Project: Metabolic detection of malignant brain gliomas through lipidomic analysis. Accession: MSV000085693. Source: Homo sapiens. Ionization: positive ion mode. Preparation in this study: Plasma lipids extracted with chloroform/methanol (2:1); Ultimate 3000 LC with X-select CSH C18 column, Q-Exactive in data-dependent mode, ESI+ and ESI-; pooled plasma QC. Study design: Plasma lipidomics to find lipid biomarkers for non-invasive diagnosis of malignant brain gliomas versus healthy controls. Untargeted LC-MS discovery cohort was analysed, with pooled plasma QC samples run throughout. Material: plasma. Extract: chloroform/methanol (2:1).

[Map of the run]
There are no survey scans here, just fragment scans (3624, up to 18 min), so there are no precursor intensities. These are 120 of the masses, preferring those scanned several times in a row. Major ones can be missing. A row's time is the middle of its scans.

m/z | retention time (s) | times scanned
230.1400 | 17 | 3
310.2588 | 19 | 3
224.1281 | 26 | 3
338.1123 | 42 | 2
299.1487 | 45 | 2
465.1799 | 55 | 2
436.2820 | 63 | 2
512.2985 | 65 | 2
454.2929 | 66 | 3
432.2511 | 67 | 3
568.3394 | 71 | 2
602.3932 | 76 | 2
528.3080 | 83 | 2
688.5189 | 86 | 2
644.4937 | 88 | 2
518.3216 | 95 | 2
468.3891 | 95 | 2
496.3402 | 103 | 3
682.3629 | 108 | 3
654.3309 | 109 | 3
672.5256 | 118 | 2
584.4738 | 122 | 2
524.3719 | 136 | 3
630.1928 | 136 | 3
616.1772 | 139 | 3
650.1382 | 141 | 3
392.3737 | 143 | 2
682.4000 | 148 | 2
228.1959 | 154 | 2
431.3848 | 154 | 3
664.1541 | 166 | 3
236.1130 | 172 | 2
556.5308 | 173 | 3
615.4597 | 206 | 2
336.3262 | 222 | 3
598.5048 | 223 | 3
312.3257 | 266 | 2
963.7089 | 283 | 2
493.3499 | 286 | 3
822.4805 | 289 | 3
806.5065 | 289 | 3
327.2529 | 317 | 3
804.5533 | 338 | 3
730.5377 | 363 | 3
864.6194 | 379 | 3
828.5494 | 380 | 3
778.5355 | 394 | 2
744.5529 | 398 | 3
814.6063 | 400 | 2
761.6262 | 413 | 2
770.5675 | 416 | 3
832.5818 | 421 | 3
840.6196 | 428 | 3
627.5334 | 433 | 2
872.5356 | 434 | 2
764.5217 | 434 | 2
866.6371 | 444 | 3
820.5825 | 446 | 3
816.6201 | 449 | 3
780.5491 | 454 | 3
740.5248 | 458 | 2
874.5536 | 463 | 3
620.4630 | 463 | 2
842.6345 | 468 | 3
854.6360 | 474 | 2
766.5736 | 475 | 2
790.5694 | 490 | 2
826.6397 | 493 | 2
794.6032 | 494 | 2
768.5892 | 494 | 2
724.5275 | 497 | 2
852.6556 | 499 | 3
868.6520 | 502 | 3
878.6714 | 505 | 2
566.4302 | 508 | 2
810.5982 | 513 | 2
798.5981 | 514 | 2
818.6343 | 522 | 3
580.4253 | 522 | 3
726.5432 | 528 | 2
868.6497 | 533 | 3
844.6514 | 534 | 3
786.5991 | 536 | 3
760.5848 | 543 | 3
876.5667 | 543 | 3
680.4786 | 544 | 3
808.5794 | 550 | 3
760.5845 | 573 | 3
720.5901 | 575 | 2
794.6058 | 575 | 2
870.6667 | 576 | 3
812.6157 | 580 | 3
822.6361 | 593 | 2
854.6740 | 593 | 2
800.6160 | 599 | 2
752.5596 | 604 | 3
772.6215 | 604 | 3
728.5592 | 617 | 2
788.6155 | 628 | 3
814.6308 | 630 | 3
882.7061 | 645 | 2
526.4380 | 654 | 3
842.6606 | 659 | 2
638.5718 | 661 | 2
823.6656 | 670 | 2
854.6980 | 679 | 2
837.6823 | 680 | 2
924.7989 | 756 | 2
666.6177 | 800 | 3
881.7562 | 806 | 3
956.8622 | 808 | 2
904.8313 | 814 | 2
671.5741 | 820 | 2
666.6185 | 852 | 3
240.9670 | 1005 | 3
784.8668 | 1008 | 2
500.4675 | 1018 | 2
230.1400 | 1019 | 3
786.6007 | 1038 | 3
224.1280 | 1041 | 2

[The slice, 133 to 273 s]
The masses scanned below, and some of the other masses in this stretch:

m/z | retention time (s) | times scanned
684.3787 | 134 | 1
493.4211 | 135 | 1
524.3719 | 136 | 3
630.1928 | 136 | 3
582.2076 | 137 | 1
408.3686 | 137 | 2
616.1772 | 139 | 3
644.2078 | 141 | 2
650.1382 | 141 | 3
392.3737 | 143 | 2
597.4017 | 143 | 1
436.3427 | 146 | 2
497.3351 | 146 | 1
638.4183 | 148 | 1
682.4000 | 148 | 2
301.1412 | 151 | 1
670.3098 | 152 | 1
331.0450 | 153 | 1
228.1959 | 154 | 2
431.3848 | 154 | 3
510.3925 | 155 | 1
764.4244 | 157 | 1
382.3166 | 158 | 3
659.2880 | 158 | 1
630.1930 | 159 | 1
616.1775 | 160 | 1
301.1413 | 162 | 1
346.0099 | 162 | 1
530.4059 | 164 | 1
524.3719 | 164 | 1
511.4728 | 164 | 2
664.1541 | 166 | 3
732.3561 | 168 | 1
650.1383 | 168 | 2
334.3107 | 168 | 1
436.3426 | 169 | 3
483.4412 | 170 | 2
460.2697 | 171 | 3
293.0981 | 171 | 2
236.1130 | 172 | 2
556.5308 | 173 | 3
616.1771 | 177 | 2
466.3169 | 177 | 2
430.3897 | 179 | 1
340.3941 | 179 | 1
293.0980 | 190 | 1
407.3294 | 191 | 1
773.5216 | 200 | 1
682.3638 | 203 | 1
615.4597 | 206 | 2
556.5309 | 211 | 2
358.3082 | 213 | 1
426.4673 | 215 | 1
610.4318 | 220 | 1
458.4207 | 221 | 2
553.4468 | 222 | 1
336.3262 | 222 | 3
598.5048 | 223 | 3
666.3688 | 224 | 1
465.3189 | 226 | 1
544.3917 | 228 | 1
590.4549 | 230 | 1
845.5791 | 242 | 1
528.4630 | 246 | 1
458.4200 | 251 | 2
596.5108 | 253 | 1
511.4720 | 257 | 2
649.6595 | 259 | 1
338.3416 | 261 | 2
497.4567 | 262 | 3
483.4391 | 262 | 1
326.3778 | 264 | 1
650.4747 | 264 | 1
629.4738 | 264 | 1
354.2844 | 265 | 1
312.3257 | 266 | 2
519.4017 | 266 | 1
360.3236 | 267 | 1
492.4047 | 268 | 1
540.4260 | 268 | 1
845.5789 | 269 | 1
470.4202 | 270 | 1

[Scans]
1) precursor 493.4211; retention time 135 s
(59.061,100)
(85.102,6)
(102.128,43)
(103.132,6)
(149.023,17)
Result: The ion is C26H57N2O6+. Another ion of the same compound would help confirm this.
Peak formulas, by exact mass: 59.061 C2H7N2+; 85.102 C6H13+; 102.128 C6H16N+

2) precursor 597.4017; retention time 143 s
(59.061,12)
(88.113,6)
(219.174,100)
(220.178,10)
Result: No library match. No confident formula. Fragments with one fitting formula: 88.113 C5H14N+, 59.061 C2H7N2+.

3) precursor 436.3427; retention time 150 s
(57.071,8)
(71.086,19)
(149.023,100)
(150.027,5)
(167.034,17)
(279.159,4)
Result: Ion C26H46NO4+, likely [M+NH4]+ of C26H42O4; structure open. Class: Benzene and substituted derivatives.
Peak formulas, by exact mass: 57.071 C4H9+; 71.086 C5H11+; 149.023 C8H5O3+; 167.034 C8H7O4+
Ranked candidates for C26H42O4 [M+NH4]+: Dinonyl phthalate, CCCCCCCCCOC(=O)c1ccccc1C(=O)OCCCCCCCCC 11%; Octyl decyl phthalate, CCCCCCCCCCOC(=O)c1ccccc1C(=O)OCCCCCCCC 5%; 1-O-heptyl 2-O-undecyl benzene-1,2-dicarboxylate, CCCCCCCCCCCOC(=O)c1ccccc1C(=O)OCCCCCCC 4%; bis(2-ethylheptyl) benzene-1,2-dicarboxylate, CCCCCC(CC)COC(=O)c1ccccc1C(=O)OCC(CC)CCCCC 3%; other 77%

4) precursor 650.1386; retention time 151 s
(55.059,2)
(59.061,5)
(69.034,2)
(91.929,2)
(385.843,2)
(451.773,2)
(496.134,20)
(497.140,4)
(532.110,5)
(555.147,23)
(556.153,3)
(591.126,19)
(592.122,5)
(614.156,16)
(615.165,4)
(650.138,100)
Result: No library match. No confident formula. Fragments with one fitting formula: 69.034 C4H5O+, 59.061 C2H7N2+.

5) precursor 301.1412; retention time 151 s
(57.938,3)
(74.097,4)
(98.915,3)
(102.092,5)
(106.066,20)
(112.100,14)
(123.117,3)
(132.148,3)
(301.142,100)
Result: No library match. No confident formula. Fragments with one fitting formula: 123.117 C9H15+, 106.066 C7H8N+, 74.097 C4H12N+.

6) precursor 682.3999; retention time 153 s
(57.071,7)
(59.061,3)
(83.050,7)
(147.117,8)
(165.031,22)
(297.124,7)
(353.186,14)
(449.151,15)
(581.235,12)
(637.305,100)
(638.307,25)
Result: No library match. No confident formula. Fragments with one fitting formula: 147.117 C11H15+, 83.050 C5H7O+, 57.071 C4H9+.

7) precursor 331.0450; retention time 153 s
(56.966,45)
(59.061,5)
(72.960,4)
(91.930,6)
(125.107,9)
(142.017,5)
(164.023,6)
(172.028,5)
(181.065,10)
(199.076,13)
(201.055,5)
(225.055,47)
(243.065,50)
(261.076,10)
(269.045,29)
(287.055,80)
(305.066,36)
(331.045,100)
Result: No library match. No confident formula. Mass differences fit CO2 to 287.055. Fragments with one fitting formula: 125.107 C7H13N2+, 59.061 C2H7N2+.

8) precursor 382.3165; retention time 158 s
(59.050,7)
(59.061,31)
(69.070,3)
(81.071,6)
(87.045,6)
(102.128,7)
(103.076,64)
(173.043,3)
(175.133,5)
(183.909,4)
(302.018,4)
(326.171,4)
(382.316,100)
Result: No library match. Tentative formulas, best first: C20H40N5O2+ 0.20. Fragments with one fitting formula: 102.128 C6H16N+, 87.045 C4H7O2+, 81.071 C6H9+, 69.070 C5H9+, 59.061 C2H7N2+, 59.050 C3H7O+.

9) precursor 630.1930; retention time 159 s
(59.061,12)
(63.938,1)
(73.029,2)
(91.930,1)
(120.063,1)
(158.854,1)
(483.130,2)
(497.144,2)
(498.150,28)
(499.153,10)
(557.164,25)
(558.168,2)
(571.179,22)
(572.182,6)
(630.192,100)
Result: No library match. No confident formula. Fragments with one fitting formula: 73.029 C3H5O2+, 59.061 C2H7N2+.

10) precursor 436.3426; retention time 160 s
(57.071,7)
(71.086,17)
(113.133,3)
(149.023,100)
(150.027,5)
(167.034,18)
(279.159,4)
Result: Ion C26H46NO4+, likely [M+NH4]+ of C26H42O4; structure open.
Peak formulas, by exact mass: 57.071 C4H9+; 71.086 C5H11+; 149.023 C8H5O3+; 167.034 C8H7O4+; 279.159 C16H23O4+ (C10H23N lost)
Ranked candidates for C26H42O4 [M+NH4]+: Dinonyl phthalate, CCCCCCCCCOC(=O)c1ccccc1C(=O)OCCCCCCCCC 11%; Octyl decyl phthalate, CCCCCCCCCCOC(=O)c1ccccc1C(=O)OCCCCCCCC 5%; 1-O-heptyl 2-O-undecyl benzene-1,2-dicarboxylate, CCCCCCCCCCCOC(=O)c1ccccc1C(=O)OCCCCCCC 4%; bis(2-ethylheptyl) benzene-1,2-dicarboxylate, CCCCCC(CC)COC(=O)c1ccccc1C(=O)OCC(CC)CCCCC 3%; other 77%

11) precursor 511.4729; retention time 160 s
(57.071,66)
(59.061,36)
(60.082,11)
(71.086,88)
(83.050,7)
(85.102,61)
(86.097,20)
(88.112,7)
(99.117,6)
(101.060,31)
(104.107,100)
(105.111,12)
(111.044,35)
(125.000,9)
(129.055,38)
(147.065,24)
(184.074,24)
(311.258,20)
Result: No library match. No confident formula. Fragments with one fitting formula: 104.107 C5H14NO+, 99.117 C7H15+, 88.112 C5H14N+, 86.097 C5H12N+, 85.102 C6H13+, 83.050 C5H7O+, 71.086 C5H11+, 60.082 C3H10N+, 59.061 C2H7N2+, 57.071 C4H9+. Possible markers: 104.107 (choline).

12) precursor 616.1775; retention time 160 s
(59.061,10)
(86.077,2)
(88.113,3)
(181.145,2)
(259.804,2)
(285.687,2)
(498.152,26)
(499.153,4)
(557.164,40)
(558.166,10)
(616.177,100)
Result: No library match. No confident formula. Fragments with one fitting formula: 88.113 C5H14N+, 59.061 C2H7N2+.

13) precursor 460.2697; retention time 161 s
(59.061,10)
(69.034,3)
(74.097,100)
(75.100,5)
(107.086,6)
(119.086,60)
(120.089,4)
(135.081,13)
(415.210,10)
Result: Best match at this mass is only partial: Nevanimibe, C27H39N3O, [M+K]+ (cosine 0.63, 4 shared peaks). Tentative formulas, best first: C27H34N5O2+ 0.09. Fragments with one fitting formula: 119.086 C9H11+, 107.086 C8H11+, 74.097 C4H12N+, 59.061 C2H7N2+.

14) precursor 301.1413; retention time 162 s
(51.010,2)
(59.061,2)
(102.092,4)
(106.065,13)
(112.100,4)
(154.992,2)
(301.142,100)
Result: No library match. No confident formula. Fragments with one fitting formula: 106.065 C7H8N+, 59.061 C2H7N2+.

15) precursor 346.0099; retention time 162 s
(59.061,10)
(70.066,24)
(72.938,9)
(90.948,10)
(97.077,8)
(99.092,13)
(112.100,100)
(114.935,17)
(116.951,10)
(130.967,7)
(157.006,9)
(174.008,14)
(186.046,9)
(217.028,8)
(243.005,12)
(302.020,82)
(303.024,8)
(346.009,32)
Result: Likely iron adduct ion: FeC10H14N2O8+.

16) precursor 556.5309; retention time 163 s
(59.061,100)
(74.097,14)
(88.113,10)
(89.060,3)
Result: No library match. No confident formula. Fragments with one fitting formula: 88.113 C5H14N+, 74.097 C4H12N+, 59.061 C2H7N2+.

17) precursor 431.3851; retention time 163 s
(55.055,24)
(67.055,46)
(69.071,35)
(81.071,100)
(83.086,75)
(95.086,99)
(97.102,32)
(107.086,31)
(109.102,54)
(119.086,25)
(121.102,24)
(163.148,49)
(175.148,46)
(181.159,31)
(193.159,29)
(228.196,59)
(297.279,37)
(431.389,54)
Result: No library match. Tentative formulas, best first: C24H51N2O4+ 0.36. Fragments with one fitting formula: 163.148 C12H19+, 121.102 C9H13+, 119.086 C9H11+, 109.102 C8H13+, 107.086 C8H11+, 97.102 C7H13+, 95.086 C7H11+, 83.086 C6H11+, 81.071 C6H9+, 69.071 C5H9+, 67.055 C5H7+, 55.055 C4H7+.

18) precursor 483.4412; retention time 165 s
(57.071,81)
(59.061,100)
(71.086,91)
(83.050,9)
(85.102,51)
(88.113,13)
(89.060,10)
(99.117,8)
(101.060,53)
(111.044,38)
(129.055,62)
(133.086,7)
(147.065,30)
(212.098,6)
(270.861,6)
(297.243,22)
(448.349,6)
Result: Ion C30H59O4+, likely [M+H]+ of C30H58O4; structure open. Class: Fatty Acyls.
Peak formulas, by exact mass: 57.071 C4H9+; 71.086 C5H11+; 83.050 C5H7O+; 85.102 C6H13+; 99.117 C7H15+; 101.060 C5H9O2+; 111.044 C6H7O2+; 129.055 C6H9O3+; 147.065 C6H11O4+; 297.243 C18H33O3+ (C12H26O lost)
Ranked candidates for C30H58O4 [M+H]+: bis(10-methylundecyl) hexanedioate, CC(C)CCCCCCCCCOC(=O)CCCCC(=O)OCCCCCCCCCC(C)C 24%; didodecyl hexanedioate, CCCCCCCCCCCCOC(=O)CCCCC(=O)OCCCCCCCCCCCC 9%; bis(2-ethyldecyl) hexanedioate, CCCCCCCCC(CC)COC(=O)CCCCC(=O)OCC(CC)CCCCCCCC 5%; bis(2-butyloctyl) hexanedioate, CCCCCCC(CCCC)COC(=O)CCCCC(=O)OCC(CCCC)CCCCCC 4%; other 58%

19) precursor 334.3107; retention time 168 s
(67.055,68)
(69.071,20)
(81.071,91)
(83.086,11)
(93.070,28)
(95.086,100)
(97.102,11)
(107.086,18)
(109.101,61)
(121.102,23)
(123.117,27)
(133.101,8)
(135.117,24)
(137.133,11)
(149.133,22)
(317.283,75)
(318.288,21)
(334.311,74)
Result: The ion is C22H40NO+. Class: Fatty Acyls.
Peak formulas, by exact mass: 67.055 C5H7+; 69.071 C5H9+; 81.071 C6H9+; 83.086 C6H11+; 93.070 C7H9+; 95.086 C7H11+; 97.102 C7H13+; 107.086 C8H11+; 109.101 C8H13+; 121.102 C9H13+; 123.117 C9H15+; 133.101 C10H13+; 135.117 C10H15+ (C12H25NO lost); 137.133 C10H17+ (C12H23NO lost); 149.133 C11H17+ (C11H23NO lost); 317.283 C22H37O+ (NH3 lost); 334.311 C22H40NO+ (precursor)

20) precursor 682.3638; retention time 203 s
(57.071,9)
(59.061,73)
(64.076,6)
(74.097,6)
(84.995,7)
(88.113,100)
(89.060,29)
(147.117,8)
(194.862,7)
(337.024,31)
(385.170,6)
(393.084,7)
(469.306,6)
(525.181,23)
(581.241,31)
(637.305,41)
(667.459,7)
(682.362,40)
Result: Best formula C37H44FN9O3 as [M+H]+; not identified further.
Peak formulas, by exact mass: 57.071 C4H9+; 59.061 C2H7N2+; 74.097 C4H12N+; 88.113 C5H14N+; 147.117 C11H15+; 525.181 C27H22FN8O3+ (C10H23N lost); 581.241 C31H30FN8O3+ (C6H15N lost); 637.305 C35H38FN8O3+ (C2H7N lost); 682.362 C37H45FN9O3+ (precursor)

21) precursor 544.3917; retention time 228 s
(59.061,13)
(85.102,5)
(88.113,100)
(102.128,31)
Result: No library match. No confident formula. Fragments with one fitting formula: 102.128 C6H16N+, 88.113 C5H14N+, 59.061 C2H7N2+.

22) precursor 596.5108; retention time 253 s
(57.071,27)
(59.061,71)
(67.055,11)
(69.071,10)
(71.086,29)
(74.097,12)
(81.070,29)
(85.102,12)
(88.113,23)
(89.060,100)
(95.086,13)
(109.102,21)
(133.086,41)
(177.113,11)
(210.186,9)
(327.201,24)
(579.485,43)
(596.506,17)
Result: The ion is C32H70NO8+. Class: Organooxygen compounds.
Peak formulas, by exact mass: 57.071 C4H9+; 67.055 C5H7+; 69.071 C5H9+; 71.086 C5H11+; 81.070 C6H9+; 85.102 C6H13+; 95.086 C7H11+; 109.102 C8H13+; 210.186 C13H24NO+; 327.201 C14H31O8+; 579.485 C32H67O8+ (NH3 lost); 596.506 C32H70NO8+ (precursor)

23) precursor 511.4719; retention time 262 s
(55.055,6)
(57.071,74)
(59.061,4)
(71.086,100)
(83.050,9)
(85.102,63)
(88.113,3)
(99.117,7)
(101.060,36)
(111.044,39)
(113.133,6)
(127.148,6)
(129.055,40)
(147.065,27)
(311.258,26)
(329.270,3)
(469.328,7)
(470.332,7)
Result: The ion is C32H63O4+.
Peak formulas, by exact mass: 55.055 C4H7+; 57.071 C4H9+; 71.086 C5H11+; 83.050 C5H7O+; 85.102 C6H13+; 99.117 C7H15+; 101.060 C5H9O2+; 111.044 C6H7O2+; 113.133 C8H17+; 127.148 C9H19+; 129.055 C6H9O3+; 147.065 C6H11O4+; 311.258 C19H35O3+

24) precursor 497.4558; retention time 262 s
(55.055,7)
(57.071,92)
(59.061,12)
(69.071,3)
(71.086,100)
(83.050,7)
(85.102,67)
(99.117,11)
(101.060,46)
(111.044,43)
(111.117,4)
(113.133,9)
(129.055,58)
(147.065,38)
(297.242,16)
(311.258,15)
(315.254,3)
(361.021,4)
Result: The ion is C31H61O4+.
Peak formulas, by exact mass: 55.055 C4H7+; 57.071 C4H9+; 71.086 C5H11+; 83.050 C5H7O+; 85.102 C6H13+; 99.117 C7H15+; 101.060 C5H9O2+; 111.044 C6H7O2+; 113.133 C8H17+; 129.055 C6H9O3+; 147.065 C6H11O4+; 297.242 C18H33O3+; 311.258 C19H35O3+ (C12H26O lost)

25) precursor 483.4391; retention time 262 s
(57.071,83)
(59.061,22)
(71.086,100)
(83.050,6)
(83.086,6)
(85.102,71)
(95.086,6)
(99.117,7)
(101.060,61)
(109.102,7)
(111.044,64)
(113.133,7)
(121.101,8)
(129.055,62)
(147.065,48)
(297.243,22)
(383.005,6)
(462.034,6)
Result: Ion C30H59O4+, likely [M+H]+ of C30H58O4; structure open. Class: Fatty Acyls.
Peak formulas, by exact mass: 57.071 C4H9+; 71.086 C5H11+; 83.050 C5H7O+; 83.086 C6H11+; 85.102 C6H13+; 95.086 C7H11+; 99.117 C7H15+; 101.060 C5H9O2+; 109.102 C8H13+; 111.044 C6H7O2+; 113.133 C8H17+; 121.101 C9H13+; 129.055 C6H9O3+; 147.065 C6H11O4+; 297.243 C18H33O3+ (C12H26O lost)
Ranked candidates for C30H58O4 [M+H]+: bis(10-methylundecyl) hexanedioate, CC(C)CCCCCCCCCOC(=O)CCCCC(=O)OCCCCCCCCCC(C)C 24%; didodecyl hexanedioate, CCCCCCCCCCCCOC(=O)CCCCC(=O)OCCCCCCCCCCCC 9%; bis(2-ethyldecyl) hexanedioate, CCCCCCCCC(CC)COC(=O)CCCCC(=O)OCC(CC)CCCCCCCC 5%; bis(2-butyloctyl) hexanedioate, CCCCCCC(CCCC)COC(=O)CCCCC(=O)OCC(CCCC)CCCCCC 4%; other 58%

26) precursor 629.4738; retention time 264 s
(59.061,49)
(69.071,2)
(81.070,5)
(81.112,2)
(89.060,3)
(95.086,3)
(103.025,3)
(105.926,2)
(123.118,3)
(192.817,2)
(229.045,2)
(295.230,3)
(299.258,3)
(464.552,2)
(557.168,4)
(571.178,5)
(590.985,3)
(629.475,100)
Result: Tentative composition C37H66NaO6+. Another ion of the same compound would help confirm this.

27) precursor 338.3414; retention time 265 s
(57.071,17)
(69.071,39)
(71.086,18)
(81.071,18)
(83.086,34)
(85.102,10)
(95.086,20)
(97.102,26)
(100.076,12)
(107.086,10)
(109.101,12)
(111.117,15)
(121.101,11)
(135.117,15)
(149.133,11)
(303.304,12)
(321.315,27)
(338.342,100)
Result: [M+H]+ of FA 22:1 amide, C22H43NO; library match, given at the level the spectrum supports. The chain is known only by its carbons and double bonds.
Peak formulas, by exact mass: 57.071 C4H9+; 69.071 C5H9+; 71.086 C5H11+; 81.071 C6H9+; 83.086 C6H11+; 85.102 C6H13+; 95.086 C7H11+; 97.102 C7H13+; 100.076 C5H10NO+; 107.086 C8H11+; 109.101 C8H13+; 111.117 C8H15+; 121.101 C9H13+; 135.117 C10H15+; 149.133 C11H17+; 321.315 C22H41O+ (NH3 lost); 338.342 C22H44NO+ (precursor)

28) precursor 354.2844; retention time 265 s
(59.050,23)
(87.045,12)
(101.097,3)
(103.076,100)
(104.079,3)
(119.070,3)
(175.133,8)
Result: Ion C17H40NO6+, likely [M+NH4]+ of C17H36O6; structure open. Class: Organooxygen compounds.
Peak formulas, by exact mass: 59.050 C3H7O+; 87.045 C4H7O2+; 103.076 C5H11O2+; 175.133 C9H19O3+
Ranked candidates for C17H36O6 [M+NH4]+: CCCCOCCOCCOCOCCOCCOCCCC 42%; other 58%

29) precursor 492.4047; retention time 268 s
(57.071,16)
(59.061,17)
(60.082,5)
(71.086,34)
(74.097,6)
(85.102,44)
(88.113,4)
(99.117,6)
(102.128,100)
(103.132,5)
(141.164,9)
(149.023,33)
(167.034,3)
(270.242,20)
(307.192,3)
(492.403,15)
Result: The ion is C30H54NO4+. Class: Benzene and substituted derivatives.
Peak formulas, by exact mass: 57.071 C4H9+; 71.086 C5H11+; 85.102 C6H13+; 99.117 C7H15+; 141.164 C10H21+; 149.023 C8H5O3+; 270.242 C16H32NO2+; 492.403 C30H54NO4+ (precursor)

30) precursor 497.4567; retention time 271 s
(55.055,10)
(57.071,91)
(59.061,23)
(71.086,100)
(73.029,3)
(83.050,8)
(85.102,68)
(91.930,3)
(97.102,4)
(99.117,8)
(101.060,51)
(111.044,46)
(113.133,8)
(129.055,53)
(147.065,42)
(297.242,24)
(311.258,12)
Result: The ion is C31H61O4+. Class: Fatty Acyls.
Peak formulas, by exact mass: 55.055 C4H7+; 57.071 C4H9+; 71.086 C5H11+; 83.050 C5H7O+; 85.102 C6H13+; 97.102 C7H13+; 99.117 C7H15+; 101.060 C5H9O2+; 111.044 C6H7O2+; 113.133 C8H17+; 129.055 C6H9O3+; 147.065 C6H11O4+; 297.242 C18H33O3+; 311.258 C19H35O3+ (C12H26O lost)

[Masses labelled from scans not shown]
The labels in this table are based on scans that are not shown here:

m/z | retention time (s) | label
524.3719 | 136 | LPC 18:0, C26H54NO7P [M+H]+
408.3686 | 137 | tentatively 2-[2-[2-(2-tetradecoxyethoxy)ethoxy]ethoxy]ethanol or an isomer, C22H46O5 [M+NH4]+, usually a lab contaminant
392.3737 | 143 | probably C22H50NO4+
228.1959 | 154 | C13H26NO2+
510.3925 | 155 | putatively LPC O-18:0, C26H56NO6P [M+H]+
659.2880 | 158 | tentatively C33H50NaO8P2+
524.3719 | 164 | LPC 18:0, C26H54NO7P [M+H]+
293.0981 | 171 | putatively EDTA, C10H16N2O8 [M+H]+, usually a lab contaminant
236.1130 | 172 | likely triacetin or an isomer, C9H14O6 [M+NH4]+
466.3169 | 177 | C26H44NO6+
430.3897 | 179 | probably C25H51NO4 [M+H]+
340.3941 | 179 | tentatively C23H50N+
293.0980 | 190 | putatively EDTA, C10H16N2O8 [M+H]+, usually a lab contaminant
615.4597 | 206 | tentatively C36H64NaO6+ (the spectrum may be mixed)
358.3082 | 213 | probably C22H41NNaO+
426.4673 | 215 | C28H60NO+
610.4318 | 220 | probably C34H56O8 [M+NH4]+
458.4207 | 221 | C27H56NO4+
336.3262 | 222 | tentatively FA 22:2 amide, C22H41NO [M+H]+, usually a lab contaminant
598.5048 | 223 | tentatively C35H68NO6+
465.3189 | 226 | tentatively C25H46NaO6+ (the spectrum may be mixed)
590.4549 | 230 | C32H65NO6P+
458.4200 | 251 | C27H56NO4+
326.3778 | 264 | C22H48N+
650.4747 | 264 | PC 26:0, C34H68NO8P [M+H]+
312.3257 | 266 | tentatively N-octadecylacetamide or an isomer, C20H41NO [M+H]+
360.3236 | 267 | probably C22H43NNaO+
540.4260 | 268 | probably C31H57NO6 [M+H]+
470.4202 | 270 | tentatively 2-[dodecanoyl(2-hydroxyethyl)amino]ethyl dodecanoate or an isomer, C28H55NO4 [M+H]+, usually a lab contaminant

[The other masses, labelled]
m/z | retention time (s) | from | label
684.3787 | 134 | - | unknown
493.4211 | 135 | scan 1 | probably C26H57N2O6+
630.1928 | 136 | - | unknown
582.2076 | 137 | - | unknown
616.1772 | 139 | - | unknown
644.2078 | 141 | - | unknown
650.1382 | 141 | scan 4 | unknown
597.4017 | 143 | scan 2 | unknown
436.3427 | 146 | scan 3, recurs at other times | probably C26H42O4 [M+NH4]+ (perhaps background, or a peak's tail)
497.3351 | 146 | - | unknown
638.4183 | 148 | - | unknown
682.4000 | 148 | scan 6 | unknown
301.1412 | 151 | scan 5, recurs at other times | unknown (perhaps background, or a peak's tail)
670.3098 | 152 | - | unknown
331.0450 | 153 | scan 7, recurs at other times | unknown (perhaps background, or a peak's tail)
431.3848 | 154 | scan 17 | unknown
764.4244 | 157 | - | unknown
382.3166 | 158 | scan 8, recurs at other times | unknown (perhaps background, or a peak's tail)
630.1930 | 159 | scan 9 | unknown
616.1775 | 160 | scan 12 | unknown
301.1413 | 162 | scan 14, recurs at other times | unknown (perhaps background, or a peak's tail)
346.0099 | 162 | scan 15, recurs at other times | probably an iron adduct ion (perhaps background, or a peak's tail)
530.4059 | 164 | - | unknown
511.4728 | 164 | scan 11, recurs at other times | unknown (perhaps background, or a peak's tail)
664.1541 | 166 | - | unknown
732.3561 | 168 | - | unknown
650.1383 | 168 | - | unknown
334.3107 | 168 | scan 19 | C22H40NO+
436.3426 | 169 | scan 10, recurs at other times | probably C26H42O4 [M+NH4]+ (perhaps background, or a peak's tail)
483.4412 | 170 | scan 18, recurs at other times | probably C30H58O4 [M+H]+ (perhaps background, or a peak's tail)
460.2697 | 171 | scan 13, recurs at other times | unknown (perhaps background, or a peak's tail)
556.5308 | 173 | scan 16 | unknown
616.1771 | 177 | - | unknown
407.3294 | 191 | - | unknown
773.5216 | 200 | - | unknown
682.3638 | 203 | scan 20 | probably C37H44FN9O3 [M+H]+
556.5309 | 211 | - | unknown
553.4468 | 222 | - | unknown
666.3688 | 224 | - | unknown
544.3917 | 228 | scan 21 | unknown
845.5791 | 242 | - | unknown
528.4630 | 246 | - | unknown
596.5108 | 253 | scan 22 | C32H70NO8+
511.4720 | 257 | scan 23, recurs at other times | C32H63O4+ (perhaps background, or a peak's tail)
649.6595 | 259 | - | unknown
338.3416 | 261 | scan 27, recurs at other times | putatively FA 22:1 amide, C22H43NO [M+H]+, usually a lab contaminant (perhaps background, or a peak's tail)
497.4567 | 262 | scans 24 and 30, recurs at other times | C31H61O4+ (perhaps background, or a peak's tail)
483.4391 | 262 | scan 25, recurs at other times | probably C30H58O4 [M+H]+ (perhaps background, or a peak's tail)
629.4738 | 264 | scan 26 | tentatively C37H66NaO6+
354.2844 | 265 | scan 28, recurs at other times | probably C17H36O6 [M+NH4]+ (perhaps background, or a peak's tail)
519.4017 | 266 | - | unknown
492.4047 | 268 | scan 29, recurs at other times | C30H54NO4+ (perhaps background, or a peak's tail)
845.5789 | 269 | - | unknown